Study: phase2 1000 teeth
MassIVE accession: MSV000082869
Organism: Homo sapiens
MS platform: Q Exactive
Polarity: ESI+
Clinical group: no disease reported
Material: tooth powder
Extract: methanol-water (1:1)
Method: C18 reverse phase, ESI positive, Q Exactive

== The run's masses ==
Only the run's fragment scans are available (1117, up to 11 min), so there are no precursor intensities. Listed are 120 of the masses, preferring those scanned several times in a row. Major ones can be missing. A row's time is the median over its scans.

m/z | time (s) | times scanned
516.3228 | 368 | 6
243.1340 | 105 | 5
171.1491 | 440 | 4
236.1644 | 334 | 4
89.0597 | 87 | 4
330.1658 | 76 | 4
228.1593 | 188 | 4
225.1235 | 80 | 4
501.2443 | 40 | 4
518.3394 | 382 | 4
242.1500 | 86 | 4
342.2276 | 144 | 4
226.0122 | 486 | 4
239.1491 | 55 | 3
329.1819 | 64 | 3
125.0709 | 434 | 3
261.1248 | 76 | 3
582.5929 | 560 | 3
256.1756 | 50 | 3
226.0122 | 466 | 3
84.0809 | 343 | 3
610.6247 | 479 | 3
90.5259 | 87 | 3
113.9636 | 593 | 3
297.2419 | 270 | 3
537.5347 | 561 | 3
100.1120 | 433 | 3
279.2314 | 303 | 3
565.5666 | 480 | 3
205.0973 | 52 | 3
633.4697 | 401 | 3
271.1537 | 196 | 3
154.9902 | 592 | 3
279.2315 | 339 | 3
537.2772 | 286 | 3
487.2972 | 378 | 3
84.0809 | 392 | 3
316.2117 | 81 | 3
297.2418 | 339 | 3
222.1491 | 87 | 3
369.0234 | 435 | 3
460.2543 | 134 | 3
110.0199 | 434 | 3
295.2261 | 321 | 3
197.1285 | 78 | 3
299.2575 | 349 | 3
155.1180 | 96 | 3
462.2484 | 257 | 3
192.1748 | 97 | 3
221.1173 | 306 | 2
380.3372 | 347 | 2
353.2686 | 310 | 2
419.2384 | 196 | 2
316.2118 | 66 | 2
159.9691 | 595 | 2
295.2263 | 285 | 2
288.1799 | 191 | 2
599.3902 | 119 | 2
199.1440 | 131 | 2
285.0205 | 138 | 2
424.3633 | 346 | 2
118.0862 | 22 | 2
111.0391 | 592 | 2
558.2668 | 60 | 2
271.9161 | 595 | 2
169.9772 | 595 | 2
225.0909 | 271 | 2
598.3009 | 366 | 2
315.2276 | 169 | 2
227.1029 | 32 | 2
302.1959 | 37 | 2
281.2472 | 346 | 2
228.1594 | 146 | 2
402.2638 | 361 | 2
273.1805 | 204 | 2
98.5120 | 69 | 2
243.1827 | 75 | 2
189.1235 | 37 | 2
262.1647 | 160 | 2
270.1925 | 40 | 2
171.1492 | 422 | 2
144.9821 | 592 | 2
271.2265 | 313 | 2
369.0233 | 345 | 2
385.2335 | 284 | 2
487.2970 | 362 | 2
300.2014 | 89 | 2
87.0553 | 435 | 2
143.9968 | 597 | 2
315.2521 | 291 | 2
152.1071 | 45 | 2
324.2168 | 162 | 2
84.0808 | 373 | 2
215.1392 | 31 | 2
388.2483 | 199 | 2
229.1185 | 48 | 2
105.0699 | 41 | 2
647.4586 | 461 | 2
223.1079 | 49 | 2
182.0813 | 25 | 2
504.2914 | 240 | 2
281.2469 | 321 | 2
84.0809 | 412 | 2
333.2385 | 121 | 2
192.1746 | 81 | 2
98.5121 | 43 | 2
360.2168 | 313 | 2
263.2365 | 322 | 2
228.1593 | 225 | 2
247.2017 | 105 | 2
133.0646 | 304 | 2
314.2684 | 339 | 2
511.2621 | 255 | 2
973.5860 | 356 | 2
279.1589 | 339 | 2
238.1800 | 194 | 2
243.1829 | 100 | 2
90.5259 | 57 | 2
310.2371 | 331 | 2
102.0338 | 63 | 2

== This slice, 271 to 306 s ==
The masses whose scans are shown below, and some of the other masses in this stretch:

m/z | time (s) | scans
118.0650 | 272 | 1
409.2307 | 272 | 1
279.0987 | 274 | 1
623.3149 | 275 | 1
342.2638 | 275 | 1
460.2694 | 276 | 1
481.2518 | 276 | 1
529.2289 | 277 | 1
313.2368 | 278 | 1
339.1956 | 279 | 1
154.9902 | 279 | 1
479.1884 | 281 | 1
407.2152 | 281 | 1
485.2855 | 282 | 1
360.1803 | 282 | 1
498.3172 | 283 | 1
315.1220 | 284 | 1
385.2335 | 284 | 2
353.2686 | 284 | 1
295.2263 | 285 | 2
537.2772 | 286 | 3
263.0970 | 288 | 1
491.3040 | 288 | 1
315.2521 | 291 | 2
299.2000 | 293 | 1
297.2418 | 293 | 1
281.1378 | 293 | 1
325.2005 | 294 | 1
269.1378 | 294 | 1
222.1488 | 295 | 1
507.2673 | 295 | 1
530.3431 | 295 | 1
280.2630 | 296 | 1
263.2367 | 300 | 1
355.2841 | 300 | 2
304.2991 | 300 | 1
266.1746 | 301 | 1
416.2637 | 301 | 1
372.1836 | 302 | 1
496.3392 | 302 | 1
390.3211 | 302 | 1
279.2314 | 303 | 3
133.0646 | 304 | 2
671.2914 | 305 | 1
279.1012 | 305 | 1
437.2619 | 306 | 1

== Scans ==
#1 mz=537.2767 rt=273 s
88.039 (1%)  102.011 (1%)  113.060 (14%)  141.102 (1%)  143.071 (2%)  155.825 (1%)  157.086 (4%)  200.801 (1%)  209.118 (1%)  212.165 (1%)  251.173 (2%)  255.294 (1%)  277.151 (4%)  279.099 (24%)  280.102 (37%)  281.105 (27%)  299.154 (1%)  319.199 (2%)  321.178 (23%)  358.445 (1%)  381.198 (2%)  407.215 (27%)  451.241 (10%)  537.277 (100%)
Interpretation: Small ions: 143.071 C7H11O3+, 113.060 C6H9O2+.

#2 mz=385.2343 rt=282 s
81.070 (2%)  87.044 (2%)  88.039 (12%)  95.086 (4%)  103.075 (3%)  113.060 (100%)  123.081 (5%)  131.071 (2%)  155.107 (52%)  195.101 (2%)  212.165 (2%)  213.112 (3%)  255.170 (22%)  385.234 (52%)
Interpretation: [M+H]+ of C19H32N2O6; a weak lead is C=C(C)C(=O)OCCOC(=O)NC1CC(C)(C)CC(C)(CNC(=O)OC)C1 or something close to it. Likely class: Carboxylic acids and derivatives.
Structure candidates for C19H32N2O6 [M+H]+, most likely first: C=C(C)C(=O)OCCOC(=O)NC1CC(C)(C)CC(C)(CNC(=O)OC)C1, p=0.41; C=C(C)C(=O)OCCOC(=O)NCC1(C)CC(NC(=O)OC)CC(C)(C)C1 (in silico), p=0.08; not listed, p=0.51
Fragment ions: 88.039: C3H6NO2+; 95.086: C7H11+; 113.060: C6H9O2+; 123.081: C8H11O+; 155.107: C9H15O2+; 255.170: C13H23N2O3+; 385.234: C19H33N2O6+ (precursor)

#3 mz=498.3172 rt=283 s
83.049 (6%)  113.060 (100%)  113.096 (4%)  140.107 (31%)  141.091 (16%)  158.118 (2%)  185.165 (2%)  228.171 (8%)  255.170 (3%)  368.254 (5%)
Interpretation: Best ion formula, uncertain: C25H44N3O7+.
Fragment ions: 83.049: C5H7O+; 113.060: C6H9O2+; 113.096: C7H13O+; 140.107: C8H14NO+; 141.091: C8H13O2+; 228.171: C11H22N3O2+; 368.254: C19H34N3O4+

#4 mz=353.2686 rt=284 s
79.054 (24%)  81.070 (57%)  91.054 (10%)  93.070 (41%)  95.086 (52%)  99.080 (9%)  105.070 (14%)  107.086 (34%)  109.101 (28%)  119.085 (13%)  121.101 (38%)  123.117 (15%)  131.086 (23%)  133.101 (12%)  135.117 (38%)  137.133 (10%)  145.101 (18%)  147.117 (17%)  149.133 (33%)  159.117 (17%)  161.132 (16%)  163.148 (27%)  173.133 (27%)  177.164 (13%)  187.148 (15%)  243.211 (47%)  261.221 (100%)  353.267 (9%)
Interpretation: [M+H]+ of MG 18:3, C21H36O4.
Fragment ions: 79.054: C6H7+; 81.070: C6H9+; 91.054: C7H7+; 93.070: C7H9+; 95.086: C7H11+; 99.080: C6H11O+; 105.070: C8H9+; 107.086: C8H11+; 109.101: C8H13+; 119.085: C9H11+; 121.101: C9H13+; 123.117: C9H15+; 131.086: C10H11+; 133.101: C10H13+; 135.117: C10H15+; 137.133: C10H17+; 145.101: C11H13+; 147.117: C11H15+; 149.133: C11H17+; 159.117: C12H15+; 161.132: C12H17+; 163.148: C12H19+; 173.133: C13H17+; 177.164: C13H21+; 187.148: C14H19+; 243.211: C18H27+; 261.221: C18H29O+; 353.267: C21H37O4+ (precursor)

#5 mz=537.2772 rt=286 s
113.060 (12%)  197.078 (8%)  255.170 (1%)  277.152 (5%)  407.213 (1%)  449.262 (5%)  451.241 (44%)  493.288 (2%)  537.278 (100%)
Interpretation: Ion C25H42N2NaO9+, likely [M+Na]+ of C25H42N2O9; structure open. Likely class: Carboxylic acids and derivatives.
Fragment ions: 113.060: C6H9O2+; 197.078: C8H14NaO4+; 277.152: C13H22N2NaO3+; 449.262: C22H38N2NaO6+; 451.241: C21H36N2NaO7+; 493.288: C24H42N2NaO7+; 537.278: C25H42N2NaO9+ (precursor)

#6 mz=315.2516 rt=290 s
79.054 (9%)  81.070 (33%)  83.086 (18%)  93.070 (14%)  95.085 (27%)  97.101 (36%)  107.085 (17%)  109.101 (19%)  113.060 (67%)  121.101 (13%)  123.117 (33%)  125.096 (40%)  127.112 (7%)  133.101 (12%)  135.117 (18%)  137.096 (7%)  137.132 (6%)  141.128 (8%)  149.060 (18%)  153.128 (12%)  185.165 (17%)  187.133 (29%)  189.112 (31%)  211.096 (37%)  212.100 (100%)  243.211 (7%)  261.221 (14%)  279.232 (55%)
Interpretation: Ion C18H35O4+, likely [M+H]+ of C18H34O4; structure open. A better scan would help confirm this.
Fragment ions: 79.054: C6H7+; 81.070: C6H9+; 83.086: C6H11+; 93.070: C7H9+; 95.085: C7H11+; 97.101: C7H13+; 107.085: C8H11+; 109.101: C8H13+; 113.060: C6H9O2+; 121.101: C9H13+; 123.117: C9H15+; 125.096: C8H13O+; 127.112: C8H15O+; 133.101: C10H13+; 135.117: C10H15+; 137.096: C9H13O+; 137.132: C10H17+; 141.128: C9H17O+; 153.128: C10H17O+; 187.133: C10H19O3+; 189.112: C9H17O4+; 243.211: C18H27+; 261.221: C18H29O+; 279.232: C18H31O2+

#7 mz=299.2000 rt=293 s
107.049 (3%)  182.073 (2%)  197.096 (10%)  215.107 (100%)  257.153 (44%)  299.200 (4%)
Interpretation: Best ion formula, uncertain: C20H27O2+.
Fragment ions: 197.096: C14H13O+; 215.107: C14H15O2+; 257.153: C17H21O2+; 299.200: C20H27O2+ (precursor)

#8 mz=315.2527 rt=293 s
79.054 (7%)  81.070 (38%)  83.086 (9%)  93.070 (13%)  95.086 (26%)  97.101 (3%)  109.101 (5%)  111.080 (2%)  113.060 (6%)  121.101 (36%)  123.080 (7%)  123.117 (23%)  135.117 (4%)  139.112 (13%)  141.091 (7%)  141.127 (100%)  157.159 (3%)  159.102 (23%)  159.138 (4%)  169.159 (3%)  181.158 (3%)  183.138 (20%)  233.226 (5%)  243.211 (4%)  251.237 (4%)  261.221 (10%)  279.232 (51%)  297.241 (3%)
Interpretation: Ion C18H35O4+, likely [M+H]+ of C18H34O4; structure open.
Fragment ions: 79.054: C6H7+; 81.070: C6H9+; 83.086: C6H11+; 93.070: C7H9+; 95.086: C7H11+; 109.101: C8H13+; 113.060: C6H9O2+; 121.101: C9H13+; 123.080: C8H11O+; 123.117: C9H15+; 135.117: C10H15+; 139.112: C9H15O+; 141.091: C8H13O2+; 141.127: C9H17O+; 159.102: C8H15O3+; 183.138: C11H19O2+; 233.226: C17H29+; 243.211: C18H27+; 261.221: C18H29O+; 279.232: C18H31O2+

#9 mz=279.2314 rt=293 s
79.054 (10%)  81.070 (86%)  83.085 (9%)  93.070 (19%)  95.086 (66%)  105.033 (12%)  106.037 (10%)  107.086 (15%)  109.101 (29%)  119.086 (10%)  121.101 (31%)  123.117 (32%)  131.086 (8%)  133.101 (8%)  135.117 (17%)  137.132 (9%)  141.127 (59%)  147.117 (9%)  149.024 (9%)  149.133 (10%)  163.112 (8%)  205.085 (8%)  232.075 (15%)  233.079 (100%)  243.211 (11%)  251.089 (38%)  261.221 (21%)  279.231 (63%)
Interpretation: The ion is C18H31O2+. Likely class: Fatty Acyls.
Fragment ions: 79.054: C6H7+; 81.070: C6H9+; 83.085: C6H11+; 93.070: C7H9+; 95.086: C7H11+; 105.033: C7H5O+; 107.086: C8H11+; 109.101: C8H13+; 119.086: C9H11+; 121.101: C9H13+; 123.117: C9H15+; 131.086: C10H11+; 133.101: C10H13+; 135.117: C10H15+; 137.132: C10H17+; 141.127: C9H17O+; 147.117: C11H15+; 149.133: C11H17+; 163.112: C11H15O+; 243.211: C18H27+; 261.221: C18H29O+; 279.231: C18H31O2+ (precursor)

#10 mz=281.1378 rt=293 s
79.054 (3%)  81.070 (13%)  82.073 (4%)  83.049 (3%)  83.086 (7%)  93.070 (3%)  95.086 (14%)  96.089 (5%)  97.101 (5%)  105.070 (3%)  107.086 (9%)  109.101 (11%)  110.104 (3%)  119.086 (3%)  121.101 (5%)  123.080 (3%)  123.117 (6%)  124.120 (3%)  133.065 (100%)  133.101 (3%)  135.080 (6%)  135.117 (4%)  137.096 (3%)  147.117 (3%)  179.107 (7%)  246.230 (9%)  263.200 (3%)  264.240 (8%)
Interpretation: The ion is C15H21O5+.
Fragment ions: 81.070: C6H9+; 83.086: C6H11+; 95.086: C7H11+; 97.101: C7H13+; 107.086: C8H11+; 109.101: C8H13+; 121.101: C9H13+; 123.117: C9H15+; 133.065: C9H9O+; 135.080: C9H11O+; 179.107: C11H15O2+

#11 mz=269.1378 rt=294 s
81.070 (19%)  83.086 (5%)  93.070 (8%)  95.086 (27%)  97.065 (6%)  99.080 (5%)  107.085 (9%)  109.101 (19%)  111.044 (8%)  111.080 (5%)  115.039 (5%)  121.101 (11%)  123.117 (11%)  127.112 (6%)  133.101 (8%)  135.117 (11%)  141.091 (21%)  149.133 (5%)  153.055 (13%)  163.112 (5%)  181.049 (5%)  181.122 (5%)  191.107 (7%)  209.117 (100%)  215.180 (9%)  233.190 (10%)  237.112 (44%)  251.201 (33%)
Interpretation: Ion C14H21O5+, likely [M+H]+ of C14H20O5; structure open.
Fragment ions: 81.070: C6H9+; 83.086: C6H11+; 93.070: C7H9+; 95.086: C7H11+; 97.065: C6H9O+; 99.080: C6H11O+; 107.085: C8H11+; 109.101: C8H13+; 111.044: C6H7O2+; 111.080: C7H11O+; 115.039: C5H7O3+; 121.101: C9H13+; 123.117: C9H15+; 127.112: C8H15O+; 133.101: C10H13+; 135.117: C10H15+; 141.091: C8H13O2+; 149.133: C11H17+; 153.055: C8H9O3+; 163.112: C11H15O+; 181.049: C9H9O4+; 181.122: C11H17O2+; 191.107: C12H15O2+; 209.117: C12H17O3+; 237.112: C13H17O4+

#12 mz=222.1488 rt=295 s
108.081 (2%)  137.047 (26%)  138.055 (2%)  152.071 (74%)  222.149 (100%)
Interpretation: The ion is C13H20NO2+.
Fragment ions: 137.047: C7H7NO2+•; 152.071: C8H10NO2+; 222.149: C13H20NO2+ (precursor)

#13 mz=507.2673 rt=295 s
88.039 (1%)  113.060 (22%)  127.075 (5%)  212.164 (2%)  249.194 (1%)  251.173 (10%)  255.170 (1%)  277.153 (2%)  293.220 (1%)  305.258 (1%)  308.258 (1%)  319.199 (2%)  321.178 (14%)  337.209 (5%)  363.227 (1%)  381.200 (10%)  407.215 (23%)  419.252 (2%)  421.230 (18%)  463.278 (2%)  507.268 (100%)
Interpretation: Ion C24H40N2NaO8+, likely [M+Na]+ of C24H40N2O8; structure open. Likely class: Carboxylic acids and derivatives.
Fragment ions: 88.039: C3H6NO2+; 113.060: C6H9O2+; 127.075: C7H11O2+; 212.164: C12H22NO2+; 251.173: C12H24N2NaO2+; 255.170: C13H23N2O3+; 277.153: C13H22N2NaO3+; 319.199: C16H28N2NaO3+; 321.178: C15H26N2NaO4+; 337.209: C16H30N2NaO4+; 381.200: C17H30N2NaO6+; 407.215: C19H32N2NaO6+; 419.252: C21H36N2NaO5+; 421.230: C20H34N2NaO6+; 463.278: C23H40N2NaO6+; 507.268: C24H40N2NaO8+ (precursor)

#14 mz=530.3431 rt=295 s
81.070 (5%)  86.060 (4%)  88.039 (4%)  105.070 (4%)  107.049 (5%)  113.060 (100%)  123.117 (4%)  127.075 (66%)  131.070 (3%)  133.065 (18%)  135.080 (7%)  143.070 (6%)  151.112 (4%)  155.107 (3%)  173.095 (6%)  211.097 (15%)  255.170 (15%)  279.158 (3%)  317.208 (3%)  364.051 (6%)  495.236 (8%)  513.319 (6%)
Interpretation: Ion C26H48N3O8+, likely [M+NH4]+ of C26H44N2O8; structure open.
Fragment ions: 81.070: C6H9+; 88.039: C3H6NO2+; 105.070: C8H9+; 107.049: C7H7O+; 113.060: C6H9O2+; 123.117: C9H15+; 127.075: C7H11O2+; 133.065: C9H9O+; 135.080: C9H11O+; 143.070: C7H11O3+; 151.112: C10H15O+; 173.095: C12H13O+; 211.097: C11H15O4+; 255.170: C13H23N2O3+; 513.319: C26H45N2O8+

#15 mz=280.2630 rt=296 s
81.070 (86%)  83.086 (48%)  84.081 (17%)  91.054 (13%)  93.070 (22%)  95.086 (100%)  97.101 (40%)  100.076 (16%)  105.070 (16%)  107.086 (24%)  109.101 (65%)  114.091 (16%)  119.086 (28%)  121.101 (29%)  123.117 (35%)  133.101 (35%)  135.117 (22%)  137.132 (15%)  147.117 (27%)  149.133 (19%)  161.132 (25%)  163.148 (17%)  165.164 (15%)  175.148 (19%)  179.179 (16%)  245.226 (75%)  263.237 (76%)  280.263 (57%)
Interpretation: The ion is C18H34NO+. Likely class: Fatty Acyls.
Fragment ions: 81.070: C6H9+; 83.086: C6H11+; 84.081: C5H10N+; 91.054: C7H7+; 93.070: C7H9+; 95.086: C7H11+; 97.101: C7H13+; 100.076: C5H10NO+; 105.070: C8H9+; 107.086: C8H11+; 109.101: C8H13+; 114.091: C6H12NO+; 119.086: C9H11+; 121.101: C9H13+; 123.117: C9H15+; 133.101: C10H13+; 135.117: C10H15+; 137.132: C10H17+; 147.117: C11H15+; 149.133: C11H17+; 163.148: C12H19+; 165.164: C12H21+; 179.179: C13H23+; 245.226: C18H29+; 263.237: C18H31O+; 280.263: C18H34NO+ (precursor)

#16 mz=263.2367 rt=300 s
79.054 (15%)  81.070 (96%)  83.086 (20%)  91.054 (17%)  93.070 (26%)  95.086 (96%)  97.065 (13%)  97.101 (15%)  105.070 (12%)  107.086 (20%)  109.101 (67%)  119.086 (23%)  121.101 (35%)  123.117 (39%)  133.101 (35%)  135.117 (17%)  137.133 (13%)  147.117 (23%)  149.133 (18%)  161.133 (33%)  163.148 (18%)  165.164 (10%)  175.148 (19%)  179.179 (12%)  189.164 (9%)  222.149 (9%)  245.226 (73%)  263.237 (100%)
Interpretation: The ion is C18H31O+. Likely class: Fatty Acyls.
Fragment ions: 79.054: C6H7+; 81.070: C6H9+; 83.086: C6H11+; 91.054: C7H7+; 93.070: C7H9+; 95.086: C7H11+; 97.065: C6H9O+; 97.101: C7H13+; 105.070: C8H9+; 107.086: C8H11+; 109.101: C8H13+; 119.086: C9H11+; 121.101: C9H13+; 123.117: C9H15+; 133.101: C10H13+; 135.117: C10H15+; 137.133: C10H17+; 147.117: C11H15+; 149.133: C11H17+; 161.133: C12H17+; 163.148: C12H19+; 165.164: C12H21+; 175.148: C13H19+; 179.179: C13H23+; 189.164: C14H21+; 245.226: C18H29+; 263.237: C18H31O+ (precursor)

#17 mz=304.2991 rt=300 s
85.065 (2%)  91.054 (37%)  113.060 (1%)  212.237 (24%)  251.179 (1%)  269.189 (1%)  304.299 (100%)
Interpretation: [M]+ of C21H38N: Benzododecinium, CCCCCCCCCCCC[N+](C)(C)Cc1ccccc1, or an isomer much like it. Likely class: Benzene and substituted derivatives.
Fragment ions: 91.054: C7H7+; 212.237: C14H30N+; 304.299: C21H38N+ (precursor)

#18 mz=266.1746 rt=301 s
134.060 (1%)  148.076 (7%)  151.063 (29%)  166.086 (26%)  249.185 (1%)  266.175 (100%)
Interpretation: Ion C15H24NO3+, likely [M+H]+ of C15H23NO3; structure open. Likely class: Benzene and substituted derivatives.
Structure candidates for C15H23NO3 [M+H]+, most likely first: 2-butoxyethyl 4-(dimethylamino)benzoate, CCCCOCCOC(=O)c1ccc(N(C)C)cc1, p=0.46; 6-hydroxyhexyl 4-(dimethylamino)benzoate, CN(C)c1ccc(C(=O)OCCCCCCO)cc1, p=0.23; not listed, p=0.31
Fragment ions: 148.076: C9H10NO+; 151.063: C8H9NO2+•; 166.086: C9H12NO2+; 266.175: C15H24NO3+ (precursor)

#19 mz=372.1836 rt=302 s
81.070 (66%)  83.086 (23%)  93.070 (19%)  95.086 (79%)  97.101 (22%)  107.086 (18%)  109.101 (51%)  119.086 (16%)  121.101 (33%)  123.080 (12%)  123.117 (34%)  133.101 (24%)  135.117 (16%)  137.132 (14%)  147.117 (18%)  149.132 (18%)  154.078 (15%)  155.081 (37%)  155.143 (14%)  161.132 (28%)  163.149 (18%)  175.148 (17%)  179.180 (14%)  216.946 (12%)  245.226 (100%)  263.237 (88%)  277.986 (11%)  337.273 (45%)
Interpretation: Small ions: 163.149 C12H19+, 161.132 C12H17+, 155.143 C10H19O+, 149.132 C11H17+, 147.117 C11H15+, 137.132 C10H17+, 135.117 C10H15+, 133.101 C10H13+, 123.117 C9H15+, 123.080 C8H11O+, 121.101 C9H13+, 119.086 C9H11+, 109.101 C8H13+, 107.086 C8H11+, 97.101 C7H13+, 95.086 C7H11+, 93.070 C7H9+, 83.086 C6H11+, 81.070 C6H9+.

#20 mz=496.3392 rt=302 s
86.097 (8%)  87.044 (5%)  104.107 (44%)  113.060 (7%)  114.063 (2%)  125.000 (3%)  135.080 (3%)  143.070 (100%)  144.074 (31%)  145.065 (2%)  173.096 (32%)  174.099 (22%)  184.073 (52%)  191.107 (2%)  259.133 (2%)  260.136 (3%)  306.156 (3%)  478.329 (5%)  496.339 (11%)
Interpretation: Level 3: LPC 16:0 | C24H50NO7P | [M+H]+.
Fragment ions: 86.097: C5H12N+; 87.044: C4H7O2+; 104.107: C5H14NO+; 113.060: C6H9O2+; 143.070: C7H11O3+; 173.096: C12H13O+; 184.073: C5H15NO4P+; 478.329: C24H49NO6P+; 496.339: C24H51NO7P+ (precursor)

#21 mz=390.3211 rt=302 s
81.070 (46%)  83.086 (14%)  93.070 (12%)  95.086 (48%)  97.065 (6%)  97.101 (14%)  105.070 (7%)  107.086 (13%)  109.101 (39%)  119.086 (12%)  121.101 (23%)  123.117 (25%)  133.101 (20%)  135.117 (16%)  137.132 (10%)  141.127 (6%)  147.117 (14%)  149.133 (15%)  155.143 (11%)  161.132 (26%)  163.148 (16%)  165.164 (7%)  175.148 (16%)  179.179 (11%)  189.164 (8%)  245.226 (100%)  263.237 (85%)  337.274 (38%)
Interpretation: Likely the lipid MG 18:1;O (C21H40O5, [M+NH4]+).
Fragment ions: 81.070: C6H9+; 83.086: C6H11+; 93.070: C7H9+; 95.086: C7H11+; 97.065: C6H9O+; 97.101: C7H13+; 105.070: C8H9+; 107.086: C8H11+; 109.101: C8H13+; 119.086: C9H11+; 121.101: C9H13+; 123.117: C9H15+; 133.101: C10H13+; 135.117: C10H15+; 137.132: C10H17+; 141.127: C9H17O+; 147.117: C11H15+; 149.133: C11H17+; 155.143: C10H19O+; 161.132: C12H17+; 163.148: C12H19+; 165.164: C12H21+; 175.148: C13H19+; 179.179: C13H23+; 189.164: C14H21+; 245.226: C18H29+; 263.237: C18H31O+; 337.274: C21H37O3+

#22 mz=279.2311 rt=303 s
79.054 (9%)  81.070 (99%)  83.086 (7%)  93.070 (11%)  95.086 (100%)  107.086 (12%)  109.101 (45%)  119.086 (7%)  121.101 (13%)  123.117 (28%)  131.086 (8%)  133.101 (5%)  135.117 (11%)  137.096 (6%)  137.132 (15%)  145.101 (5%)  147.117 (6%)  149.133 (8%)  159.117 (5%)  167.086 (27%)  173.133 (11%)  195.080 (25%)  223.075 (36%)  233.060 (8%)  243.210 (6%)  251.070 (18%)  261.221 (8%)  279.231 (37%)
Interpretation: The ion is C18H31O2+.
Fragment ions: 79.054: C6H7+; 81.070: C6H9+; 83.086: C6H11+; 93.070: C7H9+; 95.086: C7H11+; 107.086: C8H11+; 109.101: C8H13+; 119.086: C9H11+; 121.101: C9H13+; 123.117: C9H15+; 131.086: C10H11+; 133.101: C10H13+; 135.117: C10H15+; 137.096: C9H13O+; 137.132: C10H17+; 145.101: C11H13+; 147.117: C11H15+; 149.133: C11H17+; 243.210: C18H27+; 261.221: C18H29O+; 279.231: C18H31O2+ (precursor)

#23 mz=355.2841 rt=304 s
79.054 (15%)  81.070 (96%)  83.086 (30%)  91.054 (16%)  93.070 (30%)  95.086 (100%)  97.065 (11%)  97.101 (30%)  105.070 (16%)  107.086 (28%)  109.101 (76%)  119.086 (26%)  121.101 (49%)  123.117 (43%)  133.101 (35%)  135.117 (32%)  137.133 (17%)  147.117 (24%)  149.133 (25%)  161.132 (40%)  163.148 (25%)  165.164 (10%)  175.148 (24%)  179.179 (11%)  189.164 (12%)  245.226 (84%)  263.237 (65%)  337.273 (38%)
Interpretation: Comes out with scan 21, and the two masses fit one molecule, C21H40O5, as [M+NH4]+ there and [M+H-H2O]+ here. So this ion is probably C21H39O4+.
Fragment ions: 79.054: C6H7+; 81.070: C6H9+; 83.086: C6H11+; 91.054: C7H7+; 93.070: C7H9+; 95.086: C7H11+; 97.065: C6H9O+; 97.101: C7H13+; 105.070: C8H9+; 107.086: C8H11+; 109.101: C8H13+; 119.086: C9H11+; 121.101: C9H13+; 123.117: C9H15+; 133.101: C10H13+; 135.117: C10H15+; 137.133: C10H17+; 147.117: C11H15+; 149.133: C11H17+; 161.132: C12H17+; 163.148: C12H19+; 165.164: C12H21+; 175.148: C13H19+; 179.179: C13H23+; 189.164: C14H21+; 245.226: C18H29+; 263.237: C18H31O+; 337.273: C21H37O3+

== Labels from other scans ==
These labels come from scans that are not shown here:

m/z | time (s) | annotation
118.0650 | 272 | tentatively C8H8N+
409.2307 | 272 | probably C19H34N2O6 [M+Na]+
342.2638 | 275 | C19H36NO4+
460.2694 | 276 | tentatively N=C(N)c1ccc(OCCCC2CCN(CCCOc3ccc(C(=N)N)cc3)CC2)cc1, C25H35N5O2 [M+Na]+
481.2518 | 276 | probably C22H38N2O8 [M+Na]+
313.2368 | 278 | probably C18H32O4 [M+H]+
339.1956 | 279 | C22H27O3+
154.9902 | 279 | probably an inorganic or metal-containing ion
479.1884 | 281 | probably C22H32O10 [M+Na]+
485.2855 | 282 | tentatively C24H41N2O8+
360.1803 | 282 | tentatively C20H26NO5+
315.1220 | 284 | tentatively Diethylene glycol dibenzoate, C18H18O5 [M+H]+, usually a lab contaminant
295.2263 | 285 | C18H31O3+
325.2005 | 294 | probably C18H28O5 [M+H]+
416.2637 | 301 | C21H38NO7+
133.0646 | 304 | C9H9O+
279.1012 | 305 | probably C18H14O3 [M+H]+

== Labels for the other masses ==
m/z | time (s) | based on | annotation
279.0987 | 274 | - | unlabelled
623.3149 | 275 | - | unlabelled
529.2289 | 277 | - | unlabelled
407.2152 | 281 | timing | probably [M+Na]+ of the molecule that gives 385.2335 (C19H32N2O6), usually a lab contaminant
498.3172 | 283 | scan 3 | tentatively C25H44N3O7+
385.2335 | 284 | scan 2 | tentatively C=C(C)C(=O)OCCOC(=O)NC1CC(C)(C)CC(C)(CNC(=O)OC)C1 or an isomer, C19H32N2O6 [M+H]+, usually a lab contaminant
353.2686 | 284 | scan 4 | MG 18:3, C21H36O4 [M+H]+
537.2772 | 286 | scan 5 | probably C25H42N2O9 [M+Na]+
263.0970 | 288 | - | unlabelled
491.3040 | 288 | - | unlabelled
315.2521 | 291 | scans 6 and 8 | probably C18H34O4 [M+H]+
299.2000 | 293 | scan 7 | tentatively C20H27O2+
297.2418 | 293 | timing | probably [M+H-H2O]+ of the molecule that gives 315.2521 (C18H34O4)
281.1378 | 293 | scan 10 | C15H21O5+
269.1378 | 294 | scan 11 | probably C14H20O5 [M+H]+
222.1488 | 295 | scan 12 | C13H20NO2+
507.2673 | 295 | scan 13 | probably C24H40N2O8 [M+Na]+
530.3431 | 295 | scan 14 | probably C26H44N2O8 [M+NH4]+
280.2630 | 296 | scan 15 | C18H34NO+
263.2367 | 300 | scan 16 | C18H31O+
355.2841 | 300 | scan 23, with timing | probably [M+H-H2O]+ of the molecule that gives 390.3211 (likely MG 18:1;O)
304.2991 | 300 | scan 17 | Benzododecinium or an isomer, C21H38N [M]+, usually a lab contaminant
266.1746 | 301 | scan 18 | probably C15H23NO3 [M+H]+
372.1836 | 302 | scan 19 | unlabelled
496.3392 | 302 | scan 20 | LPC 16:0, C24H50NO7P [M+H]+
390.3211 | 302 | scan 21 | likely MG 18:1;O, C21H40O5 [M+NH4]+
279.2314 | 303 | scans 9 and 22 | C18H31O2+
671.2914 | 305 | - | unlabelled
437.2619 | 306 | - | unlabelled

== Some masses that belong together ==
- At 284 s, 2 masses probably come from one molecule, tentatively C=C(C)C(=O)OCCOC(=O)NC1CC(C)(C)CC(C)(CNC(=O)OC)C1 or an isomer (C19H32N2O6), usually a lab contaminant: 385.2335 [M+H]+ and 407.2152 [M+Na]+.
- At 291 s, 2 masses probably come from one molecule, C18H34O4: 315.2521 [M+H]+ and 297.2418 [M+H-H2O]+.
- At 302 s, 2 masses probably come from one molecule, likely MG 18:1;O (C21H40O5): 390.3211 [M+NH4]+ and 355.2841 [M+H-H2O]+.